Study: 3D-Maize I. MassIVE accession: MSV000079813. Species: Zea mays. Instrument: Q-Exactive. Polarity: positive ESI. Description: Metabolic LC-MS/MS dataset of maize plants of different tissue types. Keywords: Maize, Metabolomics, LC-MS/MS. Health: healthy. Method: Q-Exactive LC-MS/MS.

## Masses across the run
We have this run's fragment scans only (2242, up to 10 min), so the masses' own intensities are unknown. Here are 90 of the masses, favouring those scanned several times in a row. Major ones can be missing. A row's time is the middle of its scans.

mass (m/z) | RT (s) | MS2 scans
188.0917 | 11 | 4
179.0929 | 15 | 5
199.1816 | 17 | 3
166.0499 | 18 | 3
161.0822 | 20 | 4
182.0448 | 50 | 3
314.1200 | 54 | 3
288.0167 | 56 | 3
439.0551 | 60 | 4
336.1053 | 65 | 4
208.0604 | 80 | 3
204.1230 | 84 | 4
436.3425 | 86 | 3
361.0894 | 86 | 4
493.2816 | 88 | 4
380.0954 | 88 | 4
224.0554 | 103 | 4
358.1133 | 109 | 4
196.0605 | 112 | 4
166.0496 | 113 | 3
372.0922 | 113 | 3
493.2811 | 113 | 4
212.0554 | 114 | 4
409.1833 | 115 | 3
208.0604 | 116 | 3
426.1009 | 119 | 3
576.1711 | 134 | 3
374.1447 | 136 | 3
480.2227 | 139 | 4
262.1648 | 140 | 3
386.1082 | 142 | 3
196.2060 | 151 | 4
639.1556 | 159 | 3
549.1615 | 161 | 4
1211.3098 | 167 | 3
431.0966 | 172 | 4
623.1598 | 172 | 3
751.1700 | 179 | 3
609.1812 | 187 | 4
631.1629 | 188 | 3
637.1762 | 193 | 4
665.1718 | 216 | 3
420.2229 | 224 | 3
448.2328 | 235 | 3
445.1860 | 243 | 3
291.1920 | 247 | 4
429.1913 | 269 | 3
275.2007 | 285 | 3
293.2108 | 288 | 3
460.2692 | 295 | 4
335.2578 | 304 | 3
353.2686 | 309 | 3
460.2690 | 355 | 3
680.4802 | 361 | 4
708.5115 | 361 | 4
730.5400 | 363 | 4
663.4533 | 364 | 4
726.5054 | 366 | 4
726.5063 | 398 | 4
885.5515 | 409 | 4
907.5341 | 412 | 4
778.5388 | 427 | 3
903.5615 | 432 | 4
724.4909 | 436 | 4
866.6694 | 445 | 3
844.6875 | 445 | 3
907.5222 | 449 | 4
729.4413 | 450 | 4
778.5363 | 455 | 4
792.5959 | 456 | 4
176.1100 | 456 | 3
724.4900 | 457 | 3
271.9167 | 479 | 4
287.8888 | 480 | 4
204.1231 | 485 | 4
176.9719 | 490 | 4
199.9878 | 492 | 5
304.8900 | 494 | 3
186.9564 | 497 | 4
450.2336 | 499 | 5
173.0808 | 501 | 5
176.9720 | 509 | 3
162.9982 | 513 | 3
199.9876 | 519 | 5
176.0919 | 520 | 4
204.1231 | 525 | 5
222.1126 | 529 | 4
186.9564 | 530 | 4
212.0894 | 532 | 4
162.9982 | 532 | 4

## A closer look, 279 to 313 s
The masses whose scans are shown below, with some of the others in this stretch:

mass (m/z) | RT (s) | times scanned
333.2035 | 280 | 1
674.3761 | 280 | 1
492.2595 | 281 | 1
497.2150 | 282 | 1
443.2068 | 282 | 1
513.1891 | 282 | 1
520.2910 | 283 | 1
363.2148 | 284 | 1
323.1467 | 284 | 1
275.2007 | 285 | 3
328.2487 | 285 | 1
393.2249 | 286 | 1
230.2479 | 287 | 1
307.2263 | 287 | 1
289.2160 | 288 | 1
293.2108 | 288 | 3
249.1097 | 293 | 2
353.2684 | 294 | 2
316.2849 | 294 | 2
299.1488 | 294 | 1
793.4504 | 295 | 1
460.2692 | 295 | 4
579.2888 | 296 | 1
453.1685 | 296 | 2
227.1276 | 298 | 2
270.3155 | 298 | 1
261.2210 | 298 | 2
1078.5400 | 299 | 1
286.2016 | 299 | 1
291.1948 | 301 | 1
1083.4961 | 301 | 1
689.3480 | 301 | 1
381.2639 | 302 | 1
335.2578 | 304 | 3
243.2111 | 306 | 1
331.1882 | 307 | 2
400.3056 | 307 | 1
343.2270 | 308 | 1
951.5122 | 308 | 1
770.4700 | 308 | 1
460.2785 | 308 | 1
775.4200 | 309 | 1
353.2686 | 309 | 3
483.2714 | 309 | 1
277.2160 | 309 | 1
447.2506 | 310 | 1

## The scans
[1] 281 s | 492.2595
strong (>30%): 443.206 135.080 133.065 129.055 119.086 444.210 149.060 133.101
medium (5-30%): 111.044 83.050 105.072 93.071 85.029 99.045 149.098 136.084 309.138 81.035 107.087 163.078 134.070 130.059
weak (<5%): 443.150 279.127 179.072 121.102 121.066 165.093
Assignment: Ion C26H38NO8+, likely [M+NH4]+ of C26H34O8; structure open.
Peaks:
- 83.050 C5H7O+
- 85.029 C4H5O2+
- 93.071 C7H9+
- 99.045 C5H7O2+
- 111.044 C6H7O2+
- 119.086 C9H11+
- 129.055 C6H9O3+
- 133.065 C9H9O+
- 133.101 C10H13+
- 135.080 C9H11O+
- 149.060 C9H9O2+
- 443.206 C25H31O7+

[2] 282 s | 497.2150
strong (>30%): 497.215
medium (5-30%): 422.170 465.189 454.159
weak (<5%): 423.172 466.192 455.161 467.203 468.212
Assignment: Elutes with scan 1, and together they fit one molecule, C26H34O8, as [M+NH4]+ there and [M+Na]+ here. The ion is then C26H34NaO8+.
Peaks:
- 422.170 C23H27NaO6+•
- 454.159 C23H27NaO8+•
- 465.189 C25H30NaO7+ (CH4O lost)
- 467.203 C25H32NaO7+ (CH2O lost)
- 497.215 C26H34NaO8+ precursor

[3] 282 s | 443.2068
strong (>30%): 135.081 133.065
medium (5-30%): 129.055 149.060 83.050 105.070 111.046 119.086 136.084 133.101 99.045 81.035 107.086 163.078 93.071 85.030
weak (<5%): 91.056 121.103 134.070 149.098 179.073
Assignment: Tentative composition C25H31O7+.
Peaks:
- 83.050 C5H7O+
- 99.045 C5H7O2+
- 105.070 C8H9+
- 107.086 C8H11+
- 119.086 C9H11+
- 129.055 C6H9O3+
- 133.065 C9H9O+
- 133.101 C10H13+
- 135.081 C9H11O+
- 149.060 C9H9O2+

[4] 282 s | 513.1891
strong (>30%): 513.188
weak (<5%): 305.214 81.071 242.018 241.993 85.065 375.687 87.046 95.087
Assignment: Elutes with scan 1, and together they fit one molecule, C26H34O8, as [M+NH4]+ there and [M+K]+ here. The ion is then C26H34KO8+.

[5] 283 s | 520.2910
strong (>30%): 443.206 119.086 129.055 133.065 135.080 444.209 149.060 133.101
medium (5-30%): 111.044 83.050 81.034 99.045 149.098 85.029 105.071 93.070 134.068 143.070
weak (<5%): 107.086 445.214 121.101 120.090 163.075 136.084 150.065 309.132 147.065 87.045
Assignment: Ion C28H42NO8+, likely [M+NH4]+ of C28H38O8; structure open.
Peaks:
- 81.034 C5H5O+
- 83.050 C5H7O+
- 85.029 C4H5O2+
- 93.070 C7H9+
- 99.045 C5H7O2+
- 107.086 C8H11+
- 111.044 C6H7O2+
- 119.086 C9H11+
- 121.101 C9H13+
- 129.055 C6H9O3+
- 133.065 C9H9O+
- 133.101 C10H13+
- 135.080 C9H11O+
- 143.070 C7H11O3+
- 149.060 C9H9O2+
- 163.075 C10H11O2+
- 443.206 C25H31O7+

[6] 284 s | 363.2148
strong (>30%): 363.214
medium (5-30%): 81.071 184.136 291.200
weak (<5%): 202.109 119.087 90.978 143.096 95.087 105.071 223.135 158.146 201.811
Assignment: Composition C19H32NaO5+; not identified further. Another ion of the same compound would help confirm this.

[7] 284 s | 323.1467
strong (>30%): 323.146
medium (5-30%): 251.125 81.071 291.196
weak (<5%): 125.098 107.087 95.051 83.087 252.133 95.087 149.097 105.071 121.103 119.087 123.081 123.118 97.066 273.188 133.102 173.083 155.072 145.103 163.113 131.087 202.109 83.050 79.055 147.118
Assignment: Tentative composition C15H24NaO6+.

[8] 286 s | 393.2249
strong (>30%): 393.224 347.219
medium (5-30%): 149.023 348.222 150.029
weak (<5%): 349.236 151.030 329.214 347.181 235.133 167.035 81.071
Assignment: Ion C20H34NaO6+, likely [M+Na]+ of C20H34O6; structure open.
Peaks:
- 149.023 C8H5O3+
- 347.219 C19H32NaO4+ (CH2O2 lost)
- 349.236 C19H34NaO4+ (CO2 lost)
- 393.224 C20H34NaO6+ precursor

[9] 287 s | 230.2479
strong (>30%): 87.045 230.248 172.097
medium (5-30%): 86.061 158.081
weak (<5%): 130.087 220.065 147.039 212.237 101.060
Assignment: Tentative composition C14H32NO+. The call may need more than this one scan. Some main peaks are unassigned, so the spectrum may be mixed.

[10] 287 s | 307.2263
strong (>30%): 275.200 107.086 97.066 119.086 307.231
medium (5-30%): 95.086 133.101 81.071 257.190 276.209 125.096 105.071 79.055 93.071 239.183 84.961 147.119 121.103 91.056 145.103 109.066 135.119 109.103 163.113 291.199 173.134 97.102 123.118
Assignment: Composition C19H31O3+; not identified further.
Peaks:
- 79.055 C6H7+
- 95.086 C7H11+
- 97.102 C7H13+
- 105.071 C8H9+
- 107.086 C8H11+
- 119.086 C9H11+
- 125.096 C8H13O+
- 133.101 C10H13+
- 257.190 C18H25O+
- 275.200 C18H27O2+ (CH4O lost)
- 276.209 C18H28O2+•
- 307.231 C19H31O3+ precursor
Possible structures for C19H30O3 [M+H]+ (probability):
- CCC=CCC1=C(CCCCCCCC(=O)OC)CCC1=O (in silico) 0.07
- CCCC=CC1=C(CCCCCCCC(=O)OC)C(=O)CC1 0.04
- other 0.89

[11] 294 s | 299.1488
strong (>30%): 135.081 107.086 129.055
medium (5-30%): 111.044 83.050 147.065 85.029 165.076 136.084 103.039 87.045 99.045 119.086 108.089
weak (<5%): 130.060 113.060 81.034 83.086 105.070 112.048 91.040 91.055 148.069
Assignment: Ion C15H23O6+, likely [M+H]+ of C15H22O6; structure open.
Peaks:
- 83.050 C5H7O+
- 85.029 C4H5O2+
- 87.045 C4H7O2+
- 99.045 C5H7O2+
- 103.039 C4H7O3+
- 107.086 C8H11+
- 111.044 C6H7O2+
- 119.086 C9H11+
- 129.055 C6H9O3+
- 135.081 C9H11O+
- 147.065 C6H11O4+
- 165.076 C6H13O5+
Possible structures for C15H22O6 [M+H]+ (probability):
- Cc1ccc(C2OCC(O)C(C(O)C(O)CO)O2)cc1C 0.12
- Cc1ccc(C2OC(CO)C(O)C(C(O)CO)O2)cc1C 0.08
- Cc1ccc(C2OCC(O)C(C(O)C(O)CO)O2)c(C)c1 0.06
- other 0.74

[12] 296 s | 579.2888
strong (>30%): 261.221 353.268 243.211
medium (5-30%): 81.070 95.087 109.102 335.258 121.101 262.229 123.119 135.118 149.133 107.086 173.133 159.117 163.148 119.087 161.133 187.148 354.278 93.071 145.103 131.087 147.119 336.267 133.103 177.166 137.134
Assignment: Fragments with one fitting formula: 173.133 C13H17+, 163.148 C12H19+, 161.133 C12H17+, 159.117 C12H15+, 149.133 C11H17+, 121.101 C9H13+, 109.102 C8H13+, 107.086 C8H11+, 81.070 C6H9+. Formula: undetermined. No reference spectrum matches.

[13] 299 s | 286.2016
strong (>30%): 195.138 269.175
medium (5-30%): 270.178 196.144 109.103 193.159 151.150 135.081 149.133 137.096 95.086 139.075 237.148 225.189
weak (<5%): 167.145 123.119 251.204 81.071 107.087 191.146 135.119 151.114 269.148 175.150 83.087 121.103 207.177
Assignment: Ion C15H28NO4+, likely [M+NH4]+ of C15H24O4; structure open.
Peaks:
- 95.086 C7H11+
- 135.081 C9H11O+
- 137.096 C9H13O+
- 139.075 C8H11O2+
- 149.133 C11H17+
- 193.159 C13H21O+ (C2H7NO3 lost)
- 195.138 C12H19O2+ (C3H9NO2 lost)
- 237.148 C14H21O3+
- 269.175 C15H25O4+ (NH3 lost)

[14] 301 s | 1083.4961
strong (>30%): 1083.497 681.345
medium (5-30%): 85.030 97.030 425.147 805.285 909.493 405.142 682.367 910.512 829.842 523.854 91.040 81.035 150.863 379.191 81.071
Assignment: Tentative composition C51H80NaO23+. This scan alone may not settle the call.
Peaks:
- 81.035 C5H5O+
- 91.040 C3H7O3+
- 379.191 C24H27O4+
- 405.142 C17H25O11+
- 425.147 C20H25O10+
- 681.345 C33H54NaO13+
- 682.367 C37H55NaO10+•
- 1083.497 C51H80NaO23+ precursor

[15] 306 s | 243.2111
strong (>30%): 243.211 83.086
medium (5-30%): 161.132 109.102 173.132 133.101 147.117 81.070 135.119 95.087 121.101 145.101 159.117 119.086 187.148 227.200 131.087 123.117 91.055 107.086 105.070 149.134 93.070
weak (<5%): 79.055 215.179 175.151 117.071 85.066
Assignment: Composition C18H27+; not identified further.
Peaks:
- 79.055 C6H7+
- 81.070 C6H9+
- 83.086 C6H11+
- 91.055 C7H7+
- 93.070 C7H9+
- 105.070 C8H9+
- 107.086 C8H11+
- 109.102 C8H13+
- 119.086 C9H11+
- 121.101 C9H13+
- 123.117 C9H15+
- 133.101 C10H13+
- 145.101 C11H13+ (C7H14 lost)
- 147.117 C11H15+ (C7H12 lost)
- 159.117 C12H15+ (C6H12 lost)
- 161.132 C12H17+ (C6H10 lost)
- 173.132 C13H17+ (C5H10 lost)
- 187.148 C14H19+ (C4H8 lost)
- 215.179 C16H23+ (C2H4 lost)
- 243.211 C18H27+ precursor
Possible structures for C18H28O [M+H-H2O]+ (probability):
- CCC=CCC=CCC=CC=CC(O)CC=CCC (in silico) 0.04
- CCC=CCC=CC=CC(O)CC=CCC=CCC (in silico) 0.03
- CCC=CCC=CCC=CCC=CC=CC(O)CC (in silico) 0.03
- other 0.90

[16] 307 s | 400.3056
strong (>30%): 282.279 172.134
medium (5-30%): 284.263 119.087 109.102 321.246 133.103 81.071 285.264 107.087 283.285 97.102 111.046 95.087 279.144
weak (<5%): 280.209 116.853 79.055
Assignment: Composition C22H42NO5+; not identified further.
Peaks:
- 81.071 C6H9+
- 95.087 C7H11+
- 97.102 C7H13+
- 107.087 C8H11+
- 109.102 C8H13+
- 172.134 C9H18NO2+
- 282.279 C18H36NO+

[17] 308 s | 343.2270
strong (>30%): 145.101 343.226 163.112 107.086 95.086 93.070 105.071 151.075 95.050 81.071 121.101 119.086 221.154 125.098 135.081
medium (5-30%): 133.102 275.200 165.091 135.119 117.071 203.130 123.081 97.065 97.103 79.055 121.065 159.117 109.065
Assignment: Composition C22H31O3+; not identified further.
Peaks:
- 79.055 C6H7+
- 81.071 C6H9+
- 93.070 C7H9+
- 95.050 C6H7O+
- 95.086 C7H11+
- 97.065 C6H9O+
- 107.086 C8H11+
- 109.065 C7H9O+
- 119.086 C9H11+
- 121.065 C8H9O+
- 121.101 C9H13+
- 123.081 C8H11O+
- 133.102 C10H13+
- 135.081 C9H11O+
- 145.101 C11H13+
- 151.075 C9H11O2+
- 159.117 C12H15+
- 163.112 C11H15O+
- 165.091 C10H13O2+
- 221.154 C14H21O2+
- 275.200 C18H27O2+ (C4H4O lost)
- 343.226 C22H31O3+ precursor

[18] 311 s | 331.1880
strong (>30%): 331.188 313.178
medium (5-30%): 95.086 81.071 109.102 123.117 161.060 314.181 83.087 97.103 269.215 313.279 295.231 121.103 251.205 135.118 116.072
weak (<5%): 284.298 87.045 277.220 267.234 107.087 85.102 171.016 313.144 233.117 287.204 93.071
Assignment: Ion C18H28NaO4+, likely [M+Na]+ of C18H28O4; structure open.
Peaks:
- 81.071 C6H9+
- 87.045 C4H7O2+
- 93.071 C7H9+
- 95.086 C7H11+
- 109.102 C8H13+
- 123.117 C9H15+
- 161.060 C10H9O2+
- 233.117 C14H17O3+
- 313.178 C18H26NaO3+ (H2O lost)
- 331.188 C18H28NaO4+ precursor

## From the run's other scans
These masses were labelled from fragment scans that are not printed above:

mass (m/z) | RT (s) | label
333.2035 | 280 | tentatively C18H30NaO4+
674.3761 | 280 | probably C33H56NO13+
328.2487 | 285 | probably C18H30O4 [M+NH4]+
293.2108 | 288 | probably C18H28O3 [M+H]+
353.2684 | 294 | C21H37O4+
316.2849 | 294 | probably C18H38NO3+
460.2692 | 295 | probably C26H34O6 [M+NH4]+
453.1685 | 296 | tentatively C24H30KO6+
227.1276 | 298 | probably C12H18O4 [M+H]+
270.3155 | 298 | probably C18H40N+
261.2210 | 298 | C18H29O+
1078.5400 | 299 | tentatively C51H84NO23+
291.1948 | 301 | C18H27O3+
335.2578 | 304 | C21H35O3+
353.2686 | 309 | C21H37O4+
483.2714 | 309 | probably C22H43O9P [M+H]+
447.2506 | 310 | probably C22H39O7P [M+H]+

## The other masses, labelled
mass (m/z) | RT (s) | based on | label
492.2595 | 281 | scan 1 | probably C26H34O8 [M+NH4]+
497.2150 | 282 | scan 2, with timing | probably [M+Na]+ of the molecule that gives 492.2595 (C26H34O8)
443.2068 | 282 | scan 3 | tentatively C25H31O7+
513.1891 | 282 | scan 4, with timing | probably [M+K]+ of the molecule that gives 492.2595 (C26H34O8)
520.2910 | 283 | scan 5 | probably C28H38O8 [M+NH4]+
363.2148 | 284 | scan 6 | probably C19H32NaO5+
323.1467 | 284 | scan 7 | tentatively C15H24NaO6+
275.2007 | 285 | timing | probably [M+H-H2O]+ of the molecule that gives 293.2108 (C18H28O3)
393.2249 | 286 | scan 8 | probably C20H34O6 [M+Na]+
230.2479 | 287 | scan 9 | tentatively C14H32NO+ (the spectrum may be mixed)
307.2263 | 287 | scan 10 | C19H31O3+
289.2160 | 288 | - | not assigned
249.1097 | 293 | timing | probably [M+Na]+ of the molecule that gives 227.1276 (C12H18O4)
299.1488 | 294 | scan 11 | probably C15H22O6 [M+H]+
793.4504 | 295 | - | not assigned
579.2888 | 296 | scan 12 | not assigned
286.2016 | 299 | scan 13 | probably C15H24O4 [M+NH4]+
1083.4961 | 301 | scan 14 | tentatively C51H80NaO23+
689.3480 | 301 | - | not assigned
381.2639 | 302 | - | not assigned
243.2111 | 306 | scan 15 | C18H27+
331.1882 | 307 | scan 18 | probably C18H28O4 [M+Na]+
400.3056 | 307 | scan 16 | C22H42NO5+
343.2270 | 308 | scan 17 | C22H31O3+
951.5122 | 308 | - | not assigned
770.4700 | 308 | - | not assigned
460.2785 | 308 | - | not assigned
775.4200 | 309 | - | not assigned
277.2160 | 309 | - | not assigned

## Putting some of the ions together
- At 281 s, 3 masses probably come from one molecule, C26H34O8: 492.2595 [M+NH4]+, 497.2150 [M+Na]+ and 513.1891 [M+K]+.
- At 288 s, 2 masses probably come from one molecule, C18H28O3: 293.2108 [M+H]+ and 275.2007 [M+H-H2O]+.
- At 298 s, 2 masses probably come from one molecule, C12H18O4: 227.1276 [M+H]+ and 249.1097 [M+Na]+.